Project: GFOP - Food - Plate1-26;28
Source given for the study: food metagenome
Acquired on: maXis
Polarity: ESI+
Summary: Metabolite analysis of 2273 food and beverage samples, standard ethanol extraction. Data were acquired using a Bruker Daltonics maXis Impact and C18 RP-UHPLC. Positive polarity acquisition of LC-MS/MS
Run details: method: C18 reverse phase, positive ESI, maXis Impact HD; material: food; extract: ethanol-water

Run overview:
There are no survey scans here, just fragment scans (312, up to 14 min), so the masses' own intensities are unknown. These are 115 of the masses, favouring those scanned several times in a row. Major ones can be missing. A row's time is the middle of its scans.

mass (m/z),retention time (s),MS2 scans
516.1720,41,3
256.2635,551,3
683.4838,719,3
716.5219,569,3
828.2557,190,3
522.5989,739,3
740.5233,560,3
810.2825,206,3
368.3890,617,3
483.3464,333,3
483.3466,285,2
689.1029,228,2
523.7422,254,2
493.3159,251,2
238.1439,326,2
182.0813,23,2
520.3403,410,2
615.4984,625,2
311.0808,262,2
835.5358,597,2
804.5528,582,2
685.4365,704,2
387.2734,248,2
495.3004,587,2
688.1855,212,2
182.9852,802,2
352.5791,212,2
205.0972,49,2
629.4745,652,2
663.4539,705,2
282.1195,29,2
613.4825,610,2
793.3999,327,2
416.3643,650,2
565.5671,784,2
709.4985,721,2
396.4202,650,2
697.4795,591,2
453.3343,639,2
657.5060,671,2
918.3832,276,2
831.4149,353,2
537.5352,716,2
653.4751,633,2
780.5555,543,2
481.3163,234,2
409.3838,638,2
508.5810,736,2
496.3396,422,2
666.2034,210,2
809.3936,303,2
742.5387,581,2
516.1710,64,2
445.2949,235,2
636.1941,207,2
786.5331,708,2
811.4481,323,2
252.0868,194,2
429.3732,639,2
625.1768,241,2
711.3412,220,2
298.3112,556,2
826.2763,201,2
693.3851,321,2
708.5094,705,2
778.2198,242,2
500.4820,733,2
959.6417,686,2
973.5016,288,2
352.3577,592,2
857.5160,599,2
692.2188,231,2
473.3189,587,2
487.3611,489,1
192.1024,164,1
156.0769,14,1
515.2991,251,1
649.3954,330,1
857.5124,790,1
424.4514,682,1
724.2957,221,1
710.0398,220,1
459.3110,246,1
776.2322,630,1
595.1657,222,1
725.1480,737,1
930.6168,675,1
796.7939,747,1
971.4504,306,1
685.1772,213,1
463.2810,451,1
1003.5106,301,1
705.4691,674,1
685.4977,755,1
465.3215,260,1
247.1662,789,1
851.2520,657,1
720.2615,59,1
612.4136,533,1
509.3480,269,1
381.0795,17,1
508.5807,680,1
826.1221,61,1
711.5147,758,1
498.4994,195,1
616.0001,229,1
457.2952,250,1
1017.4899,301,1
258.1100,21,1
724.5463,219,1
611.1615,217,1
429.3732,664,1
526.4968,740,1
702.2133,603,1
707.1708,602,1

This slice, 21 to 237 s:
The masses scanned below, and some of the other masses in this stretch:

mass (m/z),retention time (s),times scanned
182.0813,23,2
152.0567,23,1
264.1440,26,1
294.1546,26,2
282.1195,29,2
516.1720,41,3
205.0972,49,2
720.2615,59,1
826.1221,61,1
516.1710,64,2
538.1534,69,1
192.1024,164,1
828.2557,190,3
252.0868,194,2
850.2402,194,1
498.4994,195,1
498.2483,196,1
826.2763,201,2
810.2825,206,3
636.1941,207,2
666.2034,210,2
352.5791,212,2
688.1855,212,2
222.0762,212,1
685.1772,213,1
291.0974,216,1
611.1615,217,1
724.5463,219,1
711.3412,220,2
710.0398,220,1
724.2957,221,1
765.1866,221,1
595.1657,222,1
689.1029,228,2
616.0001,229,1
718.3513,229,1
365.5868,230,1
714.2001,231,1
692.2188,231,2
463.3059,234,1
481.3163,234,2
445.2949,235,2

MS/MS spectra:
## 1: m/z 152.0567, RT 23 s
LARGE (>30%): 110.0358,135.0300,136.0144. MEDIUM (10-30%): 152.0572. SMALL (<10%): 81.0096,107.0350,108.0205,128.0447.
The ion is C5H6N5O+. Confidence 1.00. Class: Imidazopyrimidines.
Assigned peaks: 152.0572 C5H6N5O+ (precursor); 135.0300 C5H3N4O+ loss of NH3; 110.0358 C4H4N3O+ loss of CH2N2; 107.0350 C4H3N4+ loss of CH3NO

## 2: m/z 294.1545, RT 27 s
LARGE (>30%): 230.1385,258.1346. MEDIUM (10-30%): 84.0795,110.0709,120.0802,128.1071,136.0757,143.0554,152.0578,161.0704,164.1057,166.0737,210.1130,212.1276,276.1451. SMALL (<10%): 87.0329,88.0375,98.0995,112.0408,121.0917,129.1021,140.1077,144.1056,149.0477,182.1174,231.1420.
[M+H]+ of C12H23NO7; a weak lead is CC(C)CC(NC(C=O)C(O)C(O)C(O)CO)C(=O)O or something close to it. A better scan would help confirm this. Confidence 0.51.
Assigned peaks: 276.1451 C12H22NO6+ loss of H2O; 258.1346 C12H20NO5+ loss of 2 H2O; 230.1385 C11H20NO4+ loss of CH2O2 + H2O; 210.1130 C11H16NO3+; 182.1174 C10H16NO2+; 140.1077 C8H14NO+; 136.0757 C8H10NO+; 128.1071 C7H14NO+; 120.0802 C8H10N+

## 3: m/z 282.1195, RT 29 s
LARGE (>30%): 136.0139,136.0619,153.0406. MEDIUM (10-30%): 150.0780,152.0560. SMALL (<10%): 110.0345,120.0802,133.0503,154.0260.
Likely formula C11H15N5O4 ([M+H]+, ion C11H16N5O4+). Confidence 0.95.
Assigned peaks: 153.0406 C5H5N4O2+; 150.0780 C6H8N5+; 136.0619 C5H6N5+; 120.0802 C8H10N+; 110.0345 C4H4N3O+

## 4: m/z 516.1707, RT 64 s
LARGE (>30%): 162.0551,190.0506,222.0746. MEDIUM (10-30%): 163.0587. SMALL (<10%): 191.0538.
The ion is C22H30NO13+. Confidence 0.98.
Assigned peaks: 190.0506 C10H8NO3+; 162.0551 C9H8NO2+

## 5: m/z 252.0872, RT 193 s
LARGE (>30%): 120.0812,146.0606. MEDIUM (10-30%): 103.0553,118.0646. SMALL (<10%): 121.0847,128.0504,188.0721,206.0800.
[M+H]+ of C12H13NO5; best candidate, uncertain: n-carboxyacetyl-d-phenylalanine, O=C(O)CC(=O)NC(Cc1ccccc1)C(=O)O. Confidence 0.52.
Assigned peaks: 146.0606 C9H8NO+; 128.0504 C9H6N+; 120.0812 C8H10N+; 118.0646 C8H8N+; 103.0553 C8H7+
Ranked candidates for C12H13NO5 [M+H]+: n-carboxyacetyl-d-phenylalanine, O=C(O)CC(=O)NC(Cc1ccccc1)C(=O)O: 0.52; not listed: 0.48

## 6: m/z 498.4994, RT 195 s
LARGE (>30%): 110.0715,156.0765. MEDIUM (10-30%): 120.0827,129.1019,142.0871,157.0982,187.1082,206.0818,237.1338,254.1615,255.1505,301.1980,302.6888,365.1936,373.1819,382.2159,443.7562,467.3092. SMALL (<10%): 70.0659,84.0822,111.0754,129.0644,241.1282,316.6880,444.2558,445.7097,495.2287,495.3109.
Small ions: 156.0765 C6H10N3O2+, 142.0871 C7H12NO2+, 110.0715 C5H8N3+, 70.0659 C4H8N+. Commonly read as 110.0715 (histidine immonium), though other structures fit. No confident formula. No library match.

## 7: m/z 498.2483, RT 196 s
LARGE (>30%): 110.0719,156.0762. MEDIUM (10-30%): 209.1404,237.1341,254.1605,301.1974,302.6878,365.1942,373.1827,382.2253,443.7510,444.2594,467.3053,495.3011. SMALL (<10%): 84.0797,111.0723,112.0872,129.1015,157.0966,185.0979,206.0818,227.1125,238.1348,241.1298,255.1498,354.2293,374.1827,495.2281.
Small ions: 112.0872 C5H10N3+, 110.0719 C5H8N3+. Commonly read as 110.0719 (histidine immonium), though other structures fit. No confident formula. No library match.

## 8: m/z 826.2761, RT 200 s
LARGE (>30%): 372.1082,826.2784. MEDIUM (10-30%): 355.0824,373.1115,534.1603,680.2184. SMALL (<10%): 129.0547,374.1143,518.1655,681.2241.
Ion formula probably C37H48NO20+. Confidence 0.84. Class: Flavonoids.
Assigned peaks: 826.2784 C37H48NO20+ (precursor); 680.2184 C31H38NO16+; 534.1603 C25H28NO12+; 518.1655 C25H28NO11+; 372.1082 C19H18NO7+; 355.0824 C19H15O7+; 129.0547 C6H9O3+

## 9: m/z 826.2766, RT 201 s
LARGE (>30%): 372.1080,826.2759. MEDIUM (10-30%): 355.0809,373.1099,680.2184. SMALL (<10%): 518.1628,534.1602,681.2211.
Ion formula probably C37H48NO20+. Confidence 0.84.
Assigned peaks: 826.2759 C37H48NO20+ (precursor); 680.2184 C31H38NO16+; 534.1602 C25H28NO12+; 372.1080 C19H18NO7+; 355.0809 C19H15O7+

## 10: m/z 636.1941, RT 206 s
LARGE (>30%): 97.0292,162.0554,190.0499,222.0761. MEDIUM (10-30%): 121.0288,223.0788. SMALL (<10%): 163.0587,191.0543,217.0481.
Ion formula probably C29H34NO15+. Confidence 0.73.
Assigned peaks: 222.0761 C11H12NO4+; 190.0499 C10H8NO3+; 162.0554 C9H8NO2+; 121.0288 C7H5O2+; 97.0292 C5H5O2+

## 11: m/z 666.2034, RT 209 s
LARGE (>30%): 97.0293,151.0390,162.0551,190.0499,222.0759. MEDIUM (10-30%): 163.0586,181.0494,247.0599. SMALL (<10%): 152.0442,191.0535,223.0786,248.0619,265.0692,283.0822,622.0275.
Likely formula C30H35NO16 ([M+H]+, ion C30H36NO16+). Confidence 0.82.
Assigned peaks: 283.0822 C13H15O7+; 247.0599 C13H11O5+; 222.0759 C11H12NO4+; 190.0499 C10H8NO3+; 181.0494 C9H9O4+; 162.0551 C9H8NO2+; 151.0390 C8H7O3+; 97.0293 C5H5O2+

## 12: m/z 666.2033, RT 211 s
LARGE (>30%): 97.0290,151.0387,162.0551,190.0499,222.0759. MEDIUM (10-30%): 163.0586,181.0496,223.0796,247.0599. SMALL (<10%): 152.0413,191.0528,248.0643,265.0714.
The ion is C30H36NO16+. Confidence 0.95.
Assigned peaks: 265.0714 C13H13O6+; 247.0599 C13H11O5+; 222.0759 C11H12NO4+; 190.0499 C10H8NO3+; 181.0496 C9H9O4+; 162.0551 C9H8NO2+; 151.0387 C8H7O3+; 97.0290 C5H5O2+

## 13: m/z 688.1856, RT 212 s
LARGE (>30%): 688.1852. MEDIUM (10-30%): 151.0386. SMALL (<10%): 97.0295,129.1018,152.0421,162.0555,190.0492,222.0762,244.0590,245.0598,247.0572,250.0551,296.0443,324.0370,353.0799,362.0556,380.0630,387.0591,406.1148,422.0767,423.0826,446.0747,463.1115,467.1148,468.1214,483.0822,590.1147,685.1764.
Elutes with scan 11, and the two masses fit one molecule, C30H35NO16, as [M+H]+ there and [M+Na]+ here. The ion is then C30H35NNaO16+.
Assigned peaks: 688.1852 C30H35NNaO16+ (precursor); 468.1214 C28H20O7+•; 467.1148 C28H19O7+; 422.0767 C9H21NNaO16+; 406.1148 C19H20NO9+; 387.0591 C18H13NO9+•; 380.0630 C16H14NO10+; 362.0556 C7H17NNaO14+; 353.0799 C21H14NaO4+; 324.0370 C13H10NO9+; 244.0590 C11H11NNaO4+; 222.0762 C11H12NO4+; 162.0555 C9H8NO2+; 151.0386 C8H7O3+; 97.0295 C5H5O2+

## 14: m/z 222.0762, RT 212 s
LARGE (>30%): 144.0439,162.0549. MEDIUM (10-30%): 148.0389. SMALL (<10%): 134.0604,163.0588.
Likely formula C11H11NO4 ([M+H]+, ion C11H12NO4+). Confidence 0.99.
Assigned peaks: 162.0549 C9H8NO2+ loss of C2H4O2; 148.0389 C8H6NO2+ loss of C3H6O2; 144.0439 C9H6NO+ loss of C2H6O3; 134.0604 C8H8NO+ loss of C3H4O3
Ranked candidates for C11H11NO4 [M+H]+: Methyl 5-hydroxyoxindole-3-acetate, COC(=O)CC1C(=O)Nc2ccc(O)cc21: 0.11; 3,5-dihydroxy-3-(2-oxopropyl)-1H-indol-2-one, CC(=O)CC1(O)C(=O)Nc2ccc(O)cc21: 0.05; not listed: 0.84

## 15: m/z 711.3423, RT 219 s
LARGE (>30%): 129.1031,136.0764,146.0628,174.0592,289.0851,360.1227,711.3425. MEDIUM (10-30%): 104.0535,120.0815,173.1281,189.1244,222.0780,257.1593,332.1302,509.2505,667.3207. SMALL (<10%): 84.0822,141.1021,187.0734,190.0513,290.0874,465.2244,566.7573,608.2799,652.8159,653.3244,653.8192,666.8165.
Small ions: 136.0764 C8H10NO+, 129.1031 C6H13N2O+, 120.0815 C8H10N+. Commonly read as 136.0764 (tyrosine immonium), 120.0815 (phenylalanine immonium), though other structures fit. No confident formula. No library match.

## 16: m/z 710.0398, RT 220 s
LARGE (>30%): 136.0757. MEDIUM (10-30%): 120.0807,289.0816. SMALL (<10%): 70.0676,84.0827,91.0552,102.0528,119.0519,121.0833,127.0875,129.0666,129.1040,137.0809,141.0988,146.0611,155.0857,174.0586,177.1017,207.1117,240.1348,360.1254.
Small ions: 155.0857 C12H11+, 136.0757 C8H10NO+, 127.0875 C6H11N2O+, 120.0807 C8H10N+. Commonly read as 136.0757 (tyrosine immonium), 120.0807 (phenylalanine immonium), though other structures fit. No confident formula. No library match.

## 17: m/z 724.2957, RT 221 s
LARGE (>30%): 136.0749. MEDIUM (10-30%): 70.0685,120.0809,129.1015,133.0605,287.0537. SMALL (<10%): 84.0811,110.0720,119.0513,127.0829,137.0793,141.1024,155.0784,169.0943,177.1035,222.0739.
Small ions: 141.1024 C7H13N2O+, 120.0809 C8H10N+, 84.0811 C5H10N+. Commonly read as 120.0809 (phenylalanine immonium), though other structures fit. No confident formula. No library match.

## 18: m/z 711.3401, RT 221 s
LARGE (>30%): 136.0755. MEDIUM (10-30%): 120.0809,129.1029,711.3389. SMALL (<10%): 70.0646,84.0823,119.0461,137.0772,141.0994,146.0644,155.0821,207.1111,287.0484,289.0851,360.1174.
Small ions: 155.0821 C7H11N2O2+, 129.1029 C6H13N2O+, 120.0809 C8H10N+. Commonly read as 120.0809 (phenylalanine immonium), though other structures fit. No confident formula. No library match.

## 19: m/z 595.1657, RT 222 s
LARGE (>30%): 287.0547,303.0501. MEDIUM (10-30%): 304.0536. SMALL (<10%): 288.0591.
[M+H]+, C27H30O15, CC1OC(Oc2cc(O)c3c(=O)c(OC4OC(C)C(O)C(O)C4O)c(-c4ccc(O)c(O)c4)oc3c2)C(O)C(O)C1O, Quercetin-3,7-O-alpha-L-dirhamnopyranoside [level 2] No standard was run, so an isomer is possible.
Assigned peaks: 303.0501 C15H11O7+; 287.0547 C15H11O6+

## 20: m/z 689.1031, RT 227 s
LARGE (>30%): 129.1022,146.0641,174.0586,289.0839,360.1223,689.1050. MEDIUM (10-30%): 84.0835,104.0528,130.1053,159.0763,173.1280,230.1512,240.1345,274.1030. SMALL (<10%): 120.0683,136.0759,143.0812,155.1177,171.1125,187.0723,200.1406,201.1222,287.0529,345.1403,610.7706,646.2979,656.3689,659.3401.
Small ions: 159.0763 C6H11N2O3+, 143.0812 C6H11N2O2+, 136.0759 C8H10NO+. No confident formula. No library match.

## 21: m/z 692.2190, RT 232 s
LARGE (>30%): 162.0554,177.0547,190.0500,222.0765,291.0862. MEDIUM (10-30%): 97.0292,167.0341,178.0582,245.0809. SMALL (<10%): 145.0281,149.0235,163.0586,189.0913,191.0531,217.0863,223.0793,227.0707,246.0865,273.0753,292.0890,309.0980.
Ion formula probably C32H38NO16+. Confidence 0.74.
Assigned peaks: 309.0980 C15H17O7+; 291.0862 C15H15O6+; 273.0753 C15H13O5+; 245.0809 C14H13O4+; 227.0707 C14H11O3+; 222.0765 C11H12NO4+; 217.0863 C13H13O3+; 190.0500 C10H8NO3+; 189.0913 C12H13O2+; 177.0547 C10H9O3+; 167.0341 C8H7O4+; 162.0554 C9H8NO2+; 149.0235 C8H5O3+; 145.0281 C9H5O2+; 97.0292 C5H5O2+

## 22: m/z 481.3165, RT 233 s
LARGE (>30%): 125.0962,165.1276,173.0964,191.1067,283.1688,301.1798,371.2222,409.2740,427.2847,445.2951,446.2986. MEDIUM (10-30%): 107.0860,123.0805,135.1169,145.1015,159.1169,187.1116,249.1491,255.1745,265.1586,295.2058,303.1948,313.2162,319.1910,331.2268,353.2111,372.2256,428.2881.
[M+H]+ of C27H44O7; probably Ecdysterone, CC(C)(O)CCC(O)C(C)(O)C1CCC2(O)C3=CC(=O)C4CC(O)C(O)CC4(C)C3CCC12C or a near isomer. Confidence 0.74.
Assigned peaks: 445.2951 C27H41O5+ loss of 2 H2O; 427.2847 C27H39O4+ loss of 3 H2O; 409.2740 C27H37O3+; 331.2268 C21H31O3+; 319.1910 C19H27O4+; 255.1745 C18H23O+; 249.1491 C15H21O3+; 191.1067 C12H15O2+; 187.1116 C13H15O+; 173.0964 C12H13O+; 165.1276 C11H17O+; 159.1169 C12H15+; 145.1015 C11H13+; 135.1169 C10H15+; 125.0962 C8H13O+; 123.0805 C8H11O+; 107.0860 C8H11+

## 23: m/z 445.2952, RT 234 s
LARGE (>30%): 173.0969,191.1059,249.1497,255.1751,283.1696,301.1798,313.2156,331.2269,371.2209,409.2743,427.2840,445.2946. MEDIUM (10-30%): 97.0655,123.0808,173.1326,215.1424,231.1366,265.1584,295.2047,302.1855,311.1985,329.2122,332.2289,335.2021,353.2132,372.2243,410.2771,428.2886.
Appears at about the same time as scan 22, and the two masses fit one molecule, C27H44O7, as [M+H]+ there and [M+H-2H2O]+ here. The ion is then C27H41O5+.
Assigned peaks: 445.2946 C27H41O5+ (precursor); 427.2840 C27H39O4+ loss of H2O; 409.2743 C27H37O3+ loss of 2 H2O; 331.2269 C21H31O3+; 329.2122 C21H29O3+; 301.1798 C19H25O3+; 283.1696 C19H23O2+; 255.1751 C18H23O+; 249.1497 C15H21O3+; 173.1326 C13H17+; 173.0969 C12H13O+; 123.0808 C8H11O+; 97.0655 C6H9O+

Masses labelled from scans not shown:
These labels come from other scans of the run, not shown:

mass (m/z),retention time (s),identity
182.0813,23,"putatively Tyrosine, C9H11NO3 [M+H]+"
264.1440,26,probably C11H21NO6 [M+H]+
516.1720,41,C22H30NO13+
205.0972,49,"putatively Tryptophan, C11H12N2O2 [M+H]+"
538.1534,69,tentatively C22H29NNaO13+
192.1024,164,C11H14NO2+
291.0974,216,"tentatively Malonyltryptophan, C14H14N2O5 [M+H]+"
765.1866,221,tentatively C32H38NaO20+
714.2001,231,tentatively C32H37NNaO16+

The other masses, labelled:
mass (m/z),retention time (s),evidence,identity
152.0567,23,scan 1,C5H6N5O+
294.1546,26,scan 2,"tentatively CC(C)CC(NC(C=O)C(O)C(O)C(O)CO)C(=O)O or an isomer, C12H23NO7 [M+H]+"
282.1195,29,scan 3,probably C11H15N5O4 [M+H]+
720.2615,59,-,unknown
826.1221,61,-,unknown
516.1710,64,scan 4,C22H30NO13+
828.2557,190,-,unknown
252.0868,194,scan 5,"tentatively n-carboxyacetyl-d-phenylalanine, C12H13NO5 [M+H]+"
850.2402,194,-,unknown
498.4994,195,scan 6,unknown
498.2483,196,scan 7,unknown
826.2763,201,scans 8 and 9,tentatively C37H48NO20+
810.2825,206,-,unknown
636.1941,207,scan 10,tentatively C29H34NO15+
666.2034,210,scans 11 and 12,probably C30H35NO16 [M+H]+
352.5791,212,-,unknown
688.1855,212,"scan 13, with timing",probably [M+Na]+ of the molecule that gives 666.2034 (C30H35NO16)
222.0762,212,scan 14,probably C11H11NO4 [M+H]+
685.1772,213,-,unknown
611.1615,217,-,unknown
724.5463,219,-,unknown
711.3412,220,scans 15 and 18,unknown
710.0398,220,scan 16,unknown
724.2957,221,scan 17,unknown
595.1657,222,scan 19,"putatively Quercetin-3,7-O-alpha-L-dirhamnopyranoside or an isomer, C27H30O15 [M+H]+"
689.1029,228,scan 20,unknown
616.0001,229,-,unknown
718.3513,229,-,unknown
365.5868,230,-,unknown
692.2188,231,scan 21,tentatively C32H38NO16+
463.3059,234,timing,probably [M+H-H2O]+ of the molecule that gives 481.3163 (likely Ecdysterone or an isomer)
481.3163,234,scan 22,"likely Ecdysterone or an isomer, C27H44O7 [M+H]+"
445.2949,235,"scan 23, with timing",probably [M+H-2H2O]+ of the molecule that gives 481.3163 (likely Ecdysterone or an isomer)

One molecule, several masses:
- At 210 s, 2 masses probably come from one molecule, C30H35NO16: 666.2034 [M+H]+ and 688.1855 [M+Na]+.
- At 234 s, 3 masses probably come from one molecule, likely Ecdysterone or an isomer (C27H44O7): 481.3163 [M+H]+, 463.3059 [M+H-H2O]+ and 445.2949 [M+H-2H2O]+.